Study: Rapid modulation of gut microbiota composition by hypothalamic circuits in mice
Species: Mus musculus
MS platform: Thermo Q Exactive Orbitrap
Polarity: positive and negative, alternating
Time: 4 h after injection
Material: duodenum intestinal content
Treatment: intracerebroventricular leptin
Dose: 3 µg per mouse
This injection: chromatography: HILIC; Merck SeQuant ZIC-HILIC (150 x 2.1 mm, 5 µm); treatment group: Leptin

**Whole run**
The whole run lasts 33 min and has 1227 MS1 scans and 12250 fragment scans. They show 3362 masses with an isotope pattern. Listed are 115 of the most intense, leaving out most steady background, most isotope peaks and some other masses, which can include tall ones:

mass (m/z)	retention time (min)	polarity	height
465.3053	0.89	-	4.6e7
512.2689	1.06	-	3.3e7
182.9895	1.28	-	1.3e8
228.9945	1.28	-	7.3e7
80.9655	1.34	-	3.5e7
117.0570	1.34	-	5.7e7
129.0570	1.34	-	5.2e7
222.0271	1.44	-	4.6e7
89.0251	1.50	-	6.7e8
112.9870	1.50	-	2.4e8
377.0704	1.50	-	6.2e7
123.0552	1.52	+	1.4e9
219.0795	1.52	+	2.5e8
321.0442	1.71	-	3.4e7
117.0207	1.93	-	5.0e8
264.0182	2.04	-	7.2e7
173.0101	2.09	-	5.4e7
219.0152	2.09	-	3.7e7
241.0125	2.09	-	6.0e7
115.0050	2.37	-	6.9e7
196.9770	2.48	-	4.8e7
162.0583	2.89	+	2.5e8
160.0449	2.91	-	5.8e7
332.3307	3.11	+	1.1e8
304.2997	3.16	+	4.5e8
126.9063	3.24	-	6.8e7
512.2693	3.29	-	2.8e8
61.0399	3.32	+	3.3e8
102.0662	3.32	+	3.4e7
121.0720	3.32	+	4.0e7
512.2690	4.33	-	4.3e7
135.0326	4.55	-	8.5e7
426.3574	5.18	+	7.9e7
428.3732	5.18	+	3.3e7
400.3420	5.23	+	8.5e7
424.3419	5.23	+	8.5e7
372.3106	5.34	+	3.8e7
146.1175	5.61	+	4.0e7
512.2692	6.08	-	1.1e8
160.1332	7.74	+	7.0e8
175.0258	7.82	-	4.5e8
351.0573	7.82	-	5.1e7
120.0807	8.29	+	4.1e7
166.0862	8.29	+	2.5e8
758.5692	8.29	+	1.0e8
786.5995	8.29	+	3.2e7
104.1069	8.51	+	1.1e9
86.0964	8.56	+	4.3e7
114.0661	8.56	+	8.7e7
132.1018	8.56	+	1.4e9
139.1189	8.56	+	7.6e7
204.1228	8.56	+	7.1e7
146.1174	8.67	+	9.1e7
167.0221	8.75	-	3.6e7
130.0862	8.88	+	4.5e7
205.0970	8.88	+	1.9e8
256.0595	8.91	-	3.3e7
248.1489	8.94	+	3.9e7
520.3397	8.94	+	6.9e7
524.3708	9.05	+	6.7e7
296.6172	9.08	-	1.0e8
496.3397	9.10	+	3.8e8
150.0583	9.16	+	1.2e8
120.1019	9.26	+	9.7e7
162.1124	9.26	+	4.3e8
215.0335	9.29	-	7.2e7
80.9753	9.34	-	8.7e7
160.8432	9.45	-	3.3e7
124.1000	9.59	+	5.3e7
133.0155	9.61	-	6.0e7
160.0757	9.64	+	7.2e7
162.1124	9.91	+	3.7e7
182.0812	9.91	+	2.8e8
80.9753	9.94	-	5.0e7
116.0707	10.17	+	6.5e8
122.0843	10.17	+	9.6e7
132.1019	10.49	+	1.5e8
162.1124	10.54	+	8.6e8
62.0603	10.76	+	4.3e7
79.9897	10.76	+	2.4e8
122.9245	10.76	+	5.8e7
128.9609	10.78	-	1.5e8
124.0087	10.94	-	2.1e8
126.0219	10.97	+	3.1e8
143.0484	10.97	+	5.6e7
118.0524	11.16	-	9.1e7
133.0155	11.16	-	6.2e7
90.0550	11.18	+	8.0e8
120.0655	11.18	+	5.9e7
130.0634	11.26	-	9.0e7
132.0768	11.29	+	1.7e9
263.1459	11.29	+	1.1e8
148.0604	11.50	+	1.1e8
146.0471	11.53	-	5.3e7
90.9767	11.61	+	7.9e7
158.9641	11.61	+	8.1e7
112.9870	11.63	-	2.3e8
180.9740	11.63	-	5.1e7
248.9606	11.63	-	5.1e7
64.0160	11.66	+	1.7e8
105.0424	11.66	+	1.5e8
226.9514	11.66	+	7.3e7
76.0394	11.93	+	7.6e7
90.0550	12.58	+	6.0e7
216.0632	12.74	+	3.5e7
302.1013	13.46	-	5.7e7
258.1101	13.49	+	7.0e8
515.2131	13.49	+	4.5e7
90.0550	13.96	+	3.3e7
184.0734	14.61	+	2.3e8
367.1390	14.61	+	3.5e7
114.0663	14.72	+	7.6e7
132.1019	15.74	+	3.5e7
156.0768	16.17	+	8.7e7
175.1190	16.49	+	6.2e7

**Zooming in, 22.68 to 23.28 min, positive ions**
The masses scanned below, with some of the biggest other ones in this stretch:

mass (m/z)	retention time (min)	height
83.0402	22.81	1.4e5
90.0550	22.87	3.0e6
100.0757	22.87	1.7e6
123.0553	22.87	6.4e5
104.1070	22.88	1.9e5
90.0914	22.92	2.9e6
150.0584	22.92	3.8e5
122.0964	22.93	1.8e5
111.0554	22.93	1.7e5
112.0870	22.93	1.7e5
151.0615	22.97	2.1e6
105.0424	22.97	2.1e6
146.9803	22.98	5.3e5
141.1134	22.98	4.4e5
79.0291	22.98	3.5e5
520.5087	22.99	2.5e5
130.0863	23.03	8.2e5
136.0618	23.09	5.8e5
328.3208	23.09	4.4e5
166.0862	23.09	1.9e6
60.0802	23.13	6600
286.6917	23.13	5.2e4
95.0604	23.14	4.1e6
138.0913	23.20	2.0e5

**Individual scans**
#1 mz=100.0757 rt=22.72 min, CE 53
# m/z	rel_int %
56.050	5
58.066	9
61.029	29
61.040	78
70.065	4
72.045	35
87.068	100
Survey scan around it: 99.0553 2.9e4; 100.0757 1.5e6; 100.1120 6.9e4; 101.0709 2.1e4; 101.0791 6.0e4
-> Composition C5H10NO+; not identified further. (p = 0.90).
Peak assignments: 72.045 C3H6NO+ (C2H4 lost); 58.066 C3H8N+ (C2H2O lost); 56.050 C3H6N+ (C2H4O lost)

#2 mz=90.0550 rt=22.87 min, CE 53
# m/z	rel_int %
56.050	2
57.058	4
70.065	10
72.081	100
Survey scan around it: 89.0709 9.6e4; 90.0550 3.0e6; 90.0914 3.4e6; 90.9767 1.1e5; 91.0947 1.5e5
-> Composition C3H8NO2+; not identified further. Some main peaks are unassigned, so the spectrum may be mixed. The spectrum may be mixed.

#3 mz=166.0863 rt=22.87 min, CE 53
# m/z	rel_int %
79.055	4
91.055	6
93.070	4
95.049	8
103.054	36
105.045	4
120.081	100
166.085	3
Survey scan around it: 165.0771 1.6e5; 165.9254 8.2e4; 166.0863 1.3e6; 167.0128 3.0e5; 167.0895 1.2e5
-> Level 2: Phenylalanine | C9H11NO2 | [M+H]+ | NC(Cc1ccccc1)C(=O)O.
Peak assignments: 166.085 precursor; 120.081 C8H10N+ phenylalanine immonium; 103.054 C8H7+ (CH5NO2 lost); 95.049 C6H7O+ (C3H5NO lost); 93.070 C7H9+ from *Cc1ccccc1; 91.055 C7H7+ benzyl/tropylium; 79.055 C6H7+ from *c1ccccc1

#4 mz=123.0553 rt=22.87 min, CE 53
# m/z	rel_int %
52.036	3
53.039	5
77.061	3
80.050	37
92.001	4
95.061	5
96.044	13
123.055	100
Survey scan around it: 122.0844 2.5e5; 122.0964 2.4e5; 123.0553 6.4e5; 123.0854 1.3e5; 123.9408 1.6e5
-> [M+H]+ of C6H6N2O, probably Nicotinamide, NC(=O)c1cccnc1. (p = 0.89). Class: Pyridines and derivatives.
Peak assignments: 123.055 precursor; 96.044 C5H6NO+ (HCN lost); 95.061 C5H7N2+ (CO lost); 80.050 C5H6N+ (HNCO lost); 53.039 C4H5+ (C2H2N2O lost)
Chance of each structure for C6H6N2O [M+H]+: Nicotinamide, NC(=O)c1cccnc1 (0.89); Isonicotinamide, NC(=O)c1ccncc1 (0.04); not listed (0.07)

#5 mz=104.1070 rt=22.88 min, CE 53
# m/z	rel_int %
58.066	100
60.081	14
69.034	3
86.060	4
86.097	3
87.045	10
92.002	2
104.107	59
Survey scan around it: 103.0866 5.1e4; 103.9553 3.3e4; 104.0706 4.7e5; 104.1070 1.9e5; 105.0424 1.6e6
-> Composition C5H14NO+; not identified further. (p = 1.00). Class: Organonitrogen compounds.
Peak assignments: 104.107 precursor; 60.081 C3H10N+ (C2H4O lost); 58.066 C3H8N+ (C2H6O lost)

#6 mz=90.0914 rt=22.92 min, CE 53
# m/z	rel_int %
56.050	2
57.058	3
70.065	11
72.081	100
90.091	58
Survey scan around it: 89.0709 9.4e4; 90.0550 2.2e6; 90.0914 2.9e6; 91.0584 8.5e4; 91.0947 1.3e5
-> [M+H]+ of C4H11NO, probably Dimethylethanolamine, CN(C)CCO. (p = 0.77). Class: Organonitrogen compounds.
Peak assignments: 90.091 precursor; 72.081 C4H10N+ (H2O lost)
Chance of each structure for C4H11NO [M+H]+: Dimethylethanolamine, CN(C)CCO (0.77); not listed (0.23)

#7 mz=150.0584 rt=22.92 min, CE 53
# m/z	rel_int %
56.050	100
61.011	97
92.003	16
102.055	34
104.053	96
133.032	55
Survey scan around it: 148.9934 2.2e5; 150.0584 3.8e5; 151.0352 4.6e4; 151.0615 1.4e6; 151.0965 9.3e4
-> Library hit: Methionine; C5H11NO2S; [M+H]+; CSCCC(N)C(=O)O. Class: Organic acids and derivatives > Carboxylic acids and derivatives.
Peak assignments: 133.032 C5H9O2S+ (NH3 lost); 104.053 C4H10NS+ (CH2O2 lost); 102.055 C4H8NO2+ (CH4S lost); 61.011 C2H5S+ (C3H7NO2 lost); 56.050 C3H6N+ (C2H6O2S lost)

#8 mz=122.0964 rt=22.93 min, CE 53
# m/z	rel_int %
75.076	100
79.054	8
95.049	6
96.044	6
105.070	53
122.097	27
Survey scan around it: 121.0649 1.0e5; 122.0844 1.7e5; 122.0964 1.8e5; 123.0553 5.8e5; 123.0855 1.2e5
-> Composition C8H12N+; not identified further. Some main peaks are unassigned, so the spectrum may be mixed. The spectrum may be mixed.

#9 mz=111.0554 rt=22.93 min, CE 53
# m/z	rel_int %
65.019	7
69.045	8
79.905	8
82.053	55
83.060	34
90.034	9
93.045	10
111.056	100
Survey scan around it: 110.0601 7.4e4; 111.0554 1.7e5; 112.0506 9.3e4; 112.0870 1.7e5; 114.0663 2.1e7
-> [M+H]+ of C5H6N2O, probably Imidazole-4-acetaldehyde, O=CCc1c[nH]cn1. (p = 0.79). Class: Azoles.
Peak assignments: 111.056 precursor; 93.045 C5H5N2+ (H2O lost); 83.060 C4H7N2+ (CO lost); 69.045 C3H5N2+ (C2H2O lost)
Chance of each structure for C5H6N2O [M+H]+: Imidazole-4-acetaldehyde, O=CCc1c[nH]cn1 (0.79); not listed (0.21)

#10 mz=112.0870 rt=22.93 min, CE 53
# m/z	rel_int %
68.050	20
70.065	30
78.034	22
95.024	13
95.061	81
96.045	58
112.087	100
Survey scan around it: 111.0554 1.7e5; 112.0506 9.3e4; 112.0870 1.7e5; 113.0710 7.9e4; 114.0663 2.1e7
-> Composition C5H10N3+; not identified further. Possibly formed in the source. (p = 1.00).
Peak assignments: 112.087 precursor; 95.061 C5H7N2+ (NH3 lost); 70.065 C4H8N+ (CH2N2 lost); 68.050 C4H6N+ (CH4N2 lost)

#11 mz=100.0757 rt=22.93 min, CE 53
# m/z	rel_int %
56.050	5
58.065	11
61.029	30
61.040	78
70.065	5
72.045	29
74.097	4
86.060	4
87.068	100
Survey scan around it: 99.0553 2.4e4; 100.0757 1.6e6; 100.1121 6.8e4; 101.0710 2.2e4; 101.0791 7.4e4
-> Composition C5H10NO+; not identified further. (p = 0.90).
Peak assignments: 86.060 C4H8NO+ (CH2 lost); 72.045 C3H6NO+ (C2H4 lost); 70.065 C4H8N+ (CH2O lost); 58.065 C3H8N+ (C2H2O lost); 56.050 C3H6N+ (C2H4O lost)

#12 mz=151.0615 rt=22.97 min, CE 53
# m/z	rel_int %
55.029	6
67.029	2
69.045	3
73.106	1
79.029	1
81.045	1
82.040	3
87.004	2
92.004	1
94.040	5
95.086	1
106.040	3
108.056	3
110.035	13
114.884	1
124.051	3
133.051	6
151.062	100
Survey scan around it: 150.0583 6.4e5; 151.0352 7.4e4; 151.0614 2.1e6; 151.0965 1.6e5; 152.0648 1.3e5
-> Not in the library, but it fragments like Hypoxanthine (O=c1[nH]cnc2[nH]cnc12) offset by +14.0157 = +CH2. Likely C6H6N4O, observed as [M+H]+. The link is tentative.
Peak assignments: 151.062 precursor; 133.051 C6H5N4+ (H2O lost); 124.051 C5H6N3O+ (HCN lost); 110.035 C4H4N3O+ (C2H3N lost); 108.056 C5H6N3+ (HNCO lost); 106.040 C5H4N3+ (CH3NO lost); 94.040 C4H4N3+ (C2H3NO lost); 82.040 C3H4N3+ (C3H3NO lost); 81.045 C4H5N2+ (C2H2N2O lost); 79.029 C4H3N2+ (C2H4N2O lost); 69.045 C3H5N2+ (C3H2N2O lost); 67.029 C3H3N2+ (C3H4N2O lost); 55.029 C2H3N2+ (C4H4N2O lost)

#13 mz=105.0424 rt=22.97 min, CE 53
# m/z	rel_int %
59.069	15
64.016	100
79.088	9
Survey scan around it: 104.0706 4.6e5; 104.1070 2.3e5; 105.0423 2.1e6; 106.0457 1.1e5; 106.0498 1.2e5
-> Composition C4H6N2Na+; not identified further. This ion alone may not settle the call. (p = 0.96).
Peak assignments: 64.016 C2H3NNa+ (C2H3N lost)

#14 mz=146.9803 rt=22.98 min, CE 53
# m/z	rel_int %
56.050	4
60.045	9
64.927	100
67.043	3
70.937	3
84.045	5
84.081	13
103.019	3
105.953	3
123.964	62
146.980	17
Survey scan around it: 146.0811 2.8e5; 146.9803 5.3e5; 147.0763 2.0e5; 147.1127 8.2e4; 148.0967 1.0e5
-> Likely inorganic or metal-containing ion. (p = 0.80)

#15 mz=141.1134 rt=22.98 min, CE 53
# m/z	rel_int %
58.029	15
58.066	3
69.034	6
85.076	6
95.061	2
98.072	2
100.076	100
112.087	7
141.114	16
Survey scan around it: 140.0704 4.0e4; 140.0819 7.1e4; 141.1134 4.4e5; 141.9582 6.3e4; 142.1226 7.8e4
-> Composition C6H13N4+; not identified further.

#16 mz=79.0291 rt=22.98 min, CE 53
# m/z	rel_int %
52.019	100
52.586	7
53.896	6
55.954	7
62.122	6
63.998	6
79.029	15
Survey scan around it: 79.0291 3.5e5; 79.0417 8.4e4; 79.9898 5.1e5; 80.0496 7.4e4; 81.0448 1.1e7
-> C4H3N2+; most likely C4H2N2 as [M+H]+. No structure assigned. (p = 0.88).
Peak assignments: 79.029 precursor; 52.019 C3H2N+ (HCN lost)

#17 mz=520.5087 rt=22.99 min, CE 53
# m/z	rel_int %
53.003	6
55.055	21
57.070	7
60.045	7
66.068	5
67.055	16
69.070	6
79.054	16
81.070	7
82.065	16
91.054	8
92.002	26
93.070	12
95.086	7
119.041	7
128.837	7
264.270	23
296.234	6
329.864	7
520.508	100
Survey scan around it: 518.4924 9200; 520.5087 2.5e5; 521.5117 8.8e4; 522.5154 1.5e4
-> Cer 18:1;O2/16:0, C34H67NO3, [M+H-H2O]+; ceramide by its class-specific fragments.
Peak assignments: 520.508 precursor; 264.270 C18H34N+; 95.086 C7H11+; 93.070 C7H9+; 91.054 C7H7+; 82.065 C5H8N+; 81.070 C6H9+; 79.054 C6H7+; 69.070 C5H9+; 67.055 C5H7+; 60.045 C2H6NO+; 57.070 C4H9+; 55.055 C4H7+; 53.003 C3HO+

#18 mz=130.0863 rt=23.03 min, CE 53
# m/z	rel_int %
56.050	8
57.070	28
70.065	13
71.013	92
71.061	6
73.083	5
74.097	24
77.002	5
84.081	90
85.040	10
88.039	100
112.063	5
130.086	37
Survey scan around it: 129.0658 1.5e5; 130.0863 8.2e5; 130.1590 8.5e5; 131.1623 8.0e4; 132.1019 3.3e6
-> C6H12NO2+; most likely C6H11NO2 as [M+H]+. No structure assigned. (p = 0.98). Class: Carboxylic acids and derivatives.
Peak assignments: 130.086 precursor; 88.039 C3H6NO2+ (C3H6 lost); 84.081 C5H10N+ (CH2O2 lost); 74.097 C4H12N+ (C2O2 lost); 71.013 C3H3O2+ (C3H9N lost); 70.065 C4H8N+ (C2H4O2 lost); 57.070 C4H9+ (C2H3NO2 lost); 56.050 C3H6N+ (C3H6O2 lost)
Chance of each structure for C6H11NO2 [M+H]+: Pipecolic acid, O=C(O)C1CCCCN1 (0.33); 2-iminohexanoic acid, CCCCC(=N)C(=O)O (0.04); not listed (0.63)

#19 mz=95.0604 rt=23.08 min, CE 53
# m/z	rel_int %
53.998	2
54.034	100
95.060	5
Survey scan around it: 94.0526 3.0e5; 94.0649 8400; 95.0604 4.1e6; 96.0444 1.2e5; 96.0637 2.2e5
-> Composition C5H7N2+; not identified further. (p = 1.00).
Peak assignments: 95.060 precursor; 54.034 C3H4N+ (C2H3N lost)

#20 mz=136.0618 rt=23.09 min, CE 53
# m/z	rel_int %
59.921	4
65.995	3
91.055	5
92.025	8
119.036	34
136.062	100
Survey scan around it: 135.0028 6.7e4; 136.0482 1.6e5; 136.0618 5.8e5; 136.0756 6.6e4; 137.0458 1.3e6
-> Composition C5H6N5+; not identified further. (p = 1.00). Class: Imidazopyrimidines.
Peak assignments: 136.062 precursor; 119.036 C5H3N4+ (NH3 lost); 92.025 C4H2N3+ (CH4N2 lost)

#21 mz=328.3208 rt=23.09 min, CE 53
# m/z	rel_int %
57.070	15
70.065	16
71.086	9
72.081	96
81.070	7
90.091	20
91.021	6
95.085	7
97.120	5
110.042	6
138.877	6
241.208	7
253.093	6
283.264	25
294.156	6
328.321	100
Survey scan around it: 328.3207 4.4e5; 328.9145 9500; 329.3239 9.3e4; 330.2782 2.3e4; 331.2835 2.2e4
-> C20H42NO2+; most likely C20H41NO2 as [M+H]+. No structure assigned. (p = 0.95). Class: Fatty Acyls.
Peak assignments: 328.321 precursor; 283.264 C18H35O2+ (C2H7N lost); 95.085 C7H11+; 90.091 C4H12NO+; 81.070 C6H9+; 72.081 C4H10N+; 71.086 C5H11+; 70.065 C4H8N+; 57.070 C4H9+
Chance of each structure for C20H41NO2 [M+H]+: 2-(dimethylamino)ethyl hexadecanoate, CCCCCCCCCCCCCCCC(=O)OCCN(C)C (0.16); 1-(dimethylamino)ethyl hexadecanoate, CCCCCCCCCCCCCCCC(=O)OC(C)N(C)C (0.09); not listed (0.75)

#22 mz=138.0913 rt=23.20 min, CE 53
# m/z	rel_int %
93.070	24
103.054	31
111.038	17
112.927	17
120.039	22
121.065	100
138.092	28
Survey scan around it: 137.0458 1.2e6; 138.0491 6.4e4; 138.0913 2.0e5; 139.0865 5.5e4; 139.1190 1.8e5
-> Composition C8H12NO+; not identified further. (p = 1.00). Class: Benzene and substituted derivatives.
Peak assignments: 138.092 precursor; 121.065 C8H9O+ (NH3 lost); 103.054 C8H7+ (H2O + NH3 lost); 93.070 C7H9+ (CH3NO lost)

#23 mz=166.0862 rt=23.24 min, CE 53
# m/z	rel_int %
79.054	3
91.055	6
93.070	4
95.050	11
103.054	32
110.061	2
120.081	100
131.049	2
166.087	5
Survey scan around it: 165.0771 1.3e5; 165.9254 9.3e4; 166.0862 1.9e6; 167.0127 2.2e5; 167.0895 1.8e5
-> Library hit: Phenylalanine; C9H11NO2; [M+H]+; NC(Cc1ccccc1)C(=O)O. Belongs to Carboxylic acids and derivatives.
Peak assignments: 166.087 precursor; 120.081 C8H10N+ phenylalanine immonium; 103.054 C8H7+ (CH5NO2 lost); 95.050 C6H7O+ (C3H5NO lost); 93.070 C7H9+ from *Cc1ccccc1; 91.055 C7H7+ benzyl/tropylium; 79.054 C6H7+ from *c1ccccc1

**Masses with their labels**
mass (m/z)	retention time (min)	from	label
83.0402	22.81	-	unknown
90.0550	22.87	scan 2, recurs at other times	probably C3H8NO2+ (the spectrum may be mixed) (perhaps background, or a peak's tail)
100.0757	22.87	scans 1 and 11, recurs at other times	C5H10NO+ (perhaps background, or a peak's tail)
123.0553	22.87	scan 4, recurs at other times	likely Nicotinamide, C6H6N2O [M+H]+ (perhaps background, or a peak's tail)
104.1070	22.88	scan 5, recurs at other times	C5H14NO+ (perhaps background, or a peak's tail)
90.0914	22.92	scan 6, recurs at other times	likely Dimethylethanolamine, C4H11NO [M+H]+ (perhaps background, or a peak's tail)
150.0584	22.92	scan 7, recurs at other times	putatively Methionine, C5H11NO2S [M+H]+ (perhaps background, or a peak's tail)
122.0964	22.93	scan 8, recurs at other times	probably C8H12N+ (the spectrum may be mixed) (perhaps background, or a peak's tail)
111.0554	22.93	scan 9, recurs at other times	likely Imidazole-4-acetaldehyde, C5H6N2O [M+H]+ (perhaps background, or a peak's tail)
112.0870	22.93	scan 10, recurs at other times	C5H10N3+ (perhaps background, or a peak's tail)
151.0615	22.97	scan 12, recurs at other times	probably C6H6N4O [M+H]+ (perhaps background, or a peak's tail)
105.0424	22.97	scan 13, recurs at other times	probably C4H6N2Na+ (perhaps background, or a peak's tail)
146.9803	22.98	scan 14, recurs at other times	probably an inorganic or metal-containing ion (perhaps background, or a peak's tail)
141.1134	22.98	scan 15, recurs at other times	probably C6H13N4+ (perhaps background, or a peak's tail)
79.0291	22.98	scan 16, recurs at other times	probably C4H2N2 [M+H]+ (perhaps background, or a peak's tail)
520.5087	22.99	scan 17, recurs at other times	Cer 18:1;O2/16:0, C34H67NO3 [M+H-H2O]+ (perhaps background, or a peak's tail)
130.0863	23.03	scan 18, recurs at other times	probably C6H11NO2 [M+H]+ (perhaps background, or a peak's tail)
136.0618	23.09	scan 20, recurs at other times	C5H6N5+ (perhaps background, or a peak's tail)
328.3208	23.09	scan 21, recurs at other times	probably C20H41NO2 [M+H]+ (perhaps background, or a peak's tail)
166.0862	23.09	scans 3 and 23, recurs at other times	putatively Phenylalanine, C9H11NO2 [M+H]+ (perhaps background, or a peak's tail)
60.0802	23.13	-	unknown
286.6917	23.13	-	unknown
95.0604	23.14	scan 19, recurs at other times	C5H7N2+ (perhaps background, or a peak's tail)
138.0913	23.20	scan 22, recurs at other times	C8H12NO+ (perhaps background, or a peak's tail)